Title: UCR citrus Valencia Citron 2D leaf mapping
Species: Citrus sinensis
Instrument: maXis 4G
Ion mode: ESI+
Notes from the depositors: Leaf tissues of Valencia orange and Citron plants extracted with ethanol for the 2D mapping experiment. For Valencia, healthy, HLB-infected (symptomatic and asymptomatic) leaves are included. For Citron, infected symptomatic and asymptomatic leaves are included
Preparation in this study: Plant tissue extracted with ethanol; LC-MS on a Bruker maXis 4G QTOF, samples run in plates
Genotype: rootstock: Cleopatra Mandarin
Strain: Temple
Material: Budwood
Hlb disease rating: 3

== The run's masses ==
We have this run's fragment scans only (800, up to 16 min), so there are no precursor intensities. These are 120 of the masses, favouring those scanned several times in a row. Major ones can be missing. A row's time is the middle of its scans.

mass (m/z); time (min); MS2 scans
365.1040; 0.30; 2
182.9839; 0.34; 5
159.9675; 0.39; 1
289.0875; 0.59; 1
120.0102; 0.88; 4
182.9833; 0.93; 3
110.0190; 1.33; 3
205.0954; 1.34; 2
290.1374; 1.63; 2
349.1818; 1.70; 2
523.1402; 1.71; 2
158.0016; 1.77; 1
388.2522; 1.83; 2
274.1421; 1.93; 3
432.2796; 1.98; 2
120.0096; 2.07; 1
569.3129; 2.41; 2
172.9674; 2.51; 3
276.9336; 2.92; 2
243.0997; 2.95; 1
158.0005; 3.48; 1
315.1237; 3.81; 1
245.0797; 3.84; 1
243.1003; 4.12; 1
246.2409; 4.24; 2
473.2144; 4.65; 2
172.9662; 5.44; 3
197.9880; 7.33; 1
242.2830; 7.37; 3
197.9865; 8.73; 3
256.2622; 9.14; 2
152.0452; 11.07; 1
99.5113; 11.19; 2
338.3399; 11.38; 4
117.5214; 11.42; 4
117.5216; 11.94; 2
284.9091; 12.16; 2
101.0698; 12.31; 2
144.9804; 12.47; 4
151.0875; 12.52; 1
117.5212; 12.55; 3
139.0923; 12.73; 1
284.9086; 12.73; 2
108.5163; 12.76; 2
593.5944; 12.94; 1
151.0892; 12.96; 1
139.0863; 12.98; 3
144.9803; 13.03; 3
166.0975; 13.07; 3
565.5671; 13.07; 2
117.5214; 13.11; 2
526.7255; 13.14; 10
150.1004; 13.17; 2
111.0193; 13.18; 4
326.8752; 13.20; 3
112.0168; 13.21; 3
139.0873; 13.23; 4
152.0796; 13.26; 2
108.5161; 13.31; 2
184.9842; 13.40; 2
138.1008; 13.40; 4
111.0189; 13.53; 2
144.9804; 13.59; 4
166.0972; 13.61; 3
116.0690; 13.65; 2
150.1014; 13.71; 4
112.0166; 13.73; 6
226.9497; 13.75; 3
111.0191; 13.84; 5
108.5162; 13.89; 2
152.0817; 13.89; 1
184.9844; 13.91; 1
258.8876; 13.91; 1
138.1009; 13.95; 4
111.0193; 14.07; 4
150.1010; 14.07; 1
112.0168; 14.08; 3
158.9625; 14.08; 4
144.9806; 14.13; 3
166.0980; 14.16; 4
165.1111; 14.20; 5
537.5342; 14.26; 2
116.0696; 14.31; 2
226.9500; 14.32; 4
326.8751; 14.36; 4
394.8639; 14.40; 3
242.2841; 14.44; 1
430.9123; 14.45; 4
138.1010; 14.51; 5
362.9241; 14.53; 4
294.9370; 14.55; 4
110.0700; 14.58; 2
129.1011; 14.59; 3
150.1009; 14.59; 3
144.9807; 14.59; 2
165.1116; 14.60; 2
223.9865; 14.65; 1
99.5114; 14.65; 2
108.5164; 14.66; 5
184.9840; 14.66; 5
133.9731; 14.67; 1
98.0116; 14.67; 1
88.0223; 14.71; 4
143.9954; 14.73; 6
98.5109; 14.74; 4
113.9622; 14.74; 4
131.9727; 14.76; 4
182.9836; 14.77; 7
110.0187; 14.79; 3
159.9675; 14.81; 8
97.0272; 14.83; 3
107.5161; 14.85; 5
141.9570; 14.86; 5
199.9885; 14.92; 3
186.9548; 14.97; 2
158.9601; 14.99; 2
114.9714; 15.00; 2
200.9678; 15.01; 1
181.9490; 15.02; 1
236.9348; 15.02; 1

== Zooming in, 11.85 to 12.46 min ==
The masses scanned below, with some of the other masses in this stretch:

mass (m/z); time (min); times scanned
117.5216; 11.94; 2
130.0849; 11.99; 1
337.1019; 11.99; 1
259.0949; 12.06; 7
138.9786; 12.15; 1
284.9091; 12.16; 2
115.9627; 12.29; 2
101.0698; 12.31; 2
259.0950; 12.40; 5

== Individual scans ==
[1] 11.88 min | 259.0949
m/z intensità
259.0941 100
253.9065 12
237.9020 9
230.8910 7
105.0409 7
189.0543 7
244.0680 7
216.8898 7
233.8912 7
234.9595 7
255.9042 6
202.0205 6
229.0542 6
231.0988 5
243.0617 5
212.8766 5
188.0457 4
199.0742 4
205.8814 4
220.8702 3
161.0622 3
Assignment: The ion is C15H15O4+. This scan alone may not settle the call.

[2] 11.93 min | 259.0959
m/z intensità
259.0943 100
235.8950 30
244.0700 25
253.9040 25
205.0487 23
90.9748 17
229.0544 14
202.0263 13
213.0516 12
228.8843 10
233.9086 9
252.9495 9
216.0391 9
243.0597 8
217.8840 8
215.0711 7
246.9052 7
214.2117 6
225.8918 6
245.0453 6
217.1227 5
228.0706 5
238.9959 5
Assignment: Ion formula probably C15H15O4+. This scan alone may not settle the call.

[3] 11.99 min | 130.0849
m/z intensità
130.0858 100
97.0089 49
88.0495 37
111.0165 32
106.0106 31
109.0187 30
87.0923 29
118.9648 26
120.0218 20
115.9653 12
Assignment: Ion formula probably C6H12NO2+. This scan alone may not settle the call. Some main peaks are unassigned, so the spectrum may be mixed.

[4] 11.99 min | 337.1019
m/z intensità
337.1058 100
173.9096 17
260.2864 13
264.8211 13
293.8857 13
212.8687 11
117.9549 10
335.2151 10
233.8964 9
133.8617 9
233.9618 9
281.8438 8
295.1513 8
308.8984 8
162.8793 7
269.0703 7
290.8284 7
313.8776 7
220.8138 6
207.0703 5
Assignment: Ion formula probably C18H18NaO5+. This scan alone may not settle the call.

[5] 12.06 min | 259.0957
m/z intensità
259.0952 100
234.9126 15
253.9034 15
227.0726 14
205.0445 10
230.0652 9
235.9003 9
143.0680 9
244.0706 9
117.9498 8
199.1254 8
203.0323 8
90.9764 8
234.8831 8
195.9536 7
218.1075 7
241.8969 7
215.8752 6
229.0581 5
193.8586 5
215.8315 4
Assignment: The ion is C15H15O4+. This scan alone may not settle the call.

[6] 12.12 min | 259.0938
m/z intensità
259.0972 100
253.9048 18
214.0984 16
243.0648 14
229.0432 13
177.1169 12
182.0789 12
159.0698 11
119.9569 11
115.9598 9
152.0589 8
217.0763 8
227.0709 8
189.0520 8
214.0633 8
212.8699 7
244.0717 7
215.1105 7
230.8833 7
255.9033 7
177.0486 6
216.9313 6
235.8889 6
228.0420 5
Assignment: The ion is C15H15O4+. This scan alone may not settle the call.

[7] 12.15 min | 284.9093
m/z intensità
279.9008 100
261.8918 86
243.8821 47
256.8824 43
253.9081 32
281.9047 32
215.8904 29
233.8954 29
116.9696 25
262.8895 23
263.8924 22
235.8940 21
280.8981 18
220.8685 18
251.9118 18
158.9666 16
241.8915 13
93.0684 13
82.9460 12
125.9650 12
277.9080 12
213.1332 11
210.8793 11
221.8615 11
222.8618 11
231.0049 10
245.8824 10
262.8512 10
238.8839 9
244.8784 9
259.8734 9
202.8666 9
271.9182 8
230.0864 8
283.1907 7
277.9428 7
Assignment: Reads as inorganic or metal-containing ion. This scan alone may not settle the call.

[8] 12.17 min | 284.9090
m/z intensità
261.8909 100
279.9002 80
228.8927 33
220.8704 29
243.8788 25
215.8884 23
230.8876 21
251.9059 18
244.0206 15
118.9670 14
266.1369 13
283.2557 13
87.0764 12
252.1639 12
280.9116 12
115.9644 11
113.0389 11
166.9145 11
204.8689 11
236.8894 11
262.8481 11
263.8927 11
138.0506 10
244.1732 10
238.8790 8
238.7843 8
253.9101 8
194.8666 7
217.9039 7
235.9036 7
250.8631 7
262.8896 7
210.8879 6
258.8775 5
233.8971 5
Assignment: Reads as inorganic or metal-containing ion. This scan alone may not settle the call.

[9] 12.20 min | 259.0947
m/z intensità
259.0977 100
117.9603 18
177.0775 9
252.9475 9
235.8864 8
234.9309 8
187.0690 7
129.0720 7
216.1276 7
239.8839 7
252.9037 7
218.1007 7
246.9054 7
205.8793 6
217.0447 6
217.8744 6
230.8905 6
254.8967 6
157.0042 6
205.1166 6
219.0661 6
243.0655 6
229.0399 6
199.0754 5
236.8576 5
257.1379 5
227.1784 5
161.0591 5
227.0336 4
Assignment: Ion formula probably C15H15O4+. This scan alone may not settle the call.

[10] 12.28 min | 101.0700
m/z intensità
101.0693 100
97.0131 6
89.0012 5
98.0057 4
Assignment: Ion formula probably C4H9N2O+. This scan alone may not settle the call.

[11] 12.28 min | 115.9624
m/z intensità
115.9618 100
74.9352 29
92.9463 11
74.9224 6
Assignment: Reads as inorganic or metal-containing ion. This scan alone may not settle the call.

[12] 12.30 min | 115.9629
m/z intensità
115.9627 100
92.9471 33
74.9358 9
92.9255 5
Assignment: Reads as inorganic or metal-containing ion. This scan alone may not settle the call.

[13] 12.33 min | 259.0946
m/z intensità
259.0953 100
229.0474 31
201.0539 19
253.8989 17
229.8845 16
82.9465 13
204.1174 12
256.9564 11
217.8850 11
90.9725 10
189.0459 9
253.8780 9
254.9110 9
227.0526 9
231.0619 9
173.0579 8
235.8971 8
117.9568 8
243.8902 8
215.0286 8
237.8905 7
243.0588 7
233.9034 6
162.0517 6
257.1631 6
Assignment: The ion is C15H15O4+. This scan alone may not settle the call.

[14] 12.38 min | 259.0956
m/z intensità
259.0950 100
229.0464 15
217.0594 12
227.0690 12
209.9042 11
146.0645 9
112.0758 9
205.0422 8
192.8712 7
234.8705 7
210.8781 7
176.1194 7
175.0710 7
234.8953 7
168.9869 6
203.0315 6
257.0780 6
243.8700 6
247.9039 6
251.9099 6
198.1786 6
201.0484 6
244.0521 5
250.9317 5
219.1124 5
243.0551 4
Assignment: The ion is C15H15O4+. This scan alone may not settle the call.

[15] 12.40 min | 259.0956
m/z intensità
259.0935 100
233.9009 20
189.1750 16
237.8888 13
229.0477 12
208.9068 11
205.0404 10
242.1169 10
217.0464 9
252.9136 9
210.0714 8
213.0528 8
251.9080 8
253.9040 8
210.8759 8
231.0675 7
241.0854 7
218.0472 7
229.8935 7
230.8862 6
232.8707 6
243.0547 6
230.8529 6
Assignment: The ion is C15H15O4+. This scan alone may not settle the call.

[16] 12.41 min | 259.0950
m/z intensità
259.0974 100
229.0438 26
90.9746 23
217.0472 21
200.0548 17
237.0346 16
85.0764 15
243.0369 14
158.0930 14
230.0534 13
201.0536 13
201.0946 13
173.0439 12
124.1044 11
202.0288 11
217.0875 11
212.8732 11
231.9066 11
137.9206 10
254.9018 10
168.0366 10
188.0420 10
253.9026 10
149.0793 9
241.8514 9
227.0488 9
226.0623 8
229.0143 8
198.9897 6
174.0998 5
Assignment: The ion is C15H15O4+. This scan alone may not settle the call. Some main peaks are unassigned, so the spectrum may be mixed.

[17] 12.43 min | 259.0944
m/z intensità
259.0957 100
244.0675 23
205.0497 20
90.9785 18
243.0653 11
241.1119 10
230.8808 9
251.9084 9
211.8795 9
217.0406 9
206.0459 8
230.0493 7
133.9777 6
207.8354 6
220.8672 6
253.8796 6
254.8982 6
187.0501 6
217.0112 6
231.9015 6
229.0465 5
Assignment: Ion formula probably C15H15O4+. This scan alone may not settle the call.

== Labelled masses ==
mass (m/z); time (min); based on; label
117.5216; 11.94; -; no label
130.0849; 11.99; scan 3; tentatively C6H12NO2+ (the spectrum may be mixed)
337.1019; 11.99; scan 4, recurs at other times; tentatively C18H18NaO5+ (perhaps background, or a peak's tail)
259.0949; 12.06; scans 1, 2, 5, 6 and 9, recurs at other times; probably C15H15O4+ (perhaps background, or a peak's tail)
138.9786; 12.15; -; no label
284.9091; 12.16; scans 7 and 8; probably an inorganic or metal-containing ion
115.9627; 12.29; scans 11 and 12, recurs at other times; probably an inorganic or metal-containing ion (perhaps background, or a peak's tail)
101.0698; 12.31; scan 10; tentatively C4H9N2O+
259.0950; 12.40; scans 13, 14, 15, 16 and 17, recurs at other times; probably C15H15O4+ (perhaps background, or a peak's tail)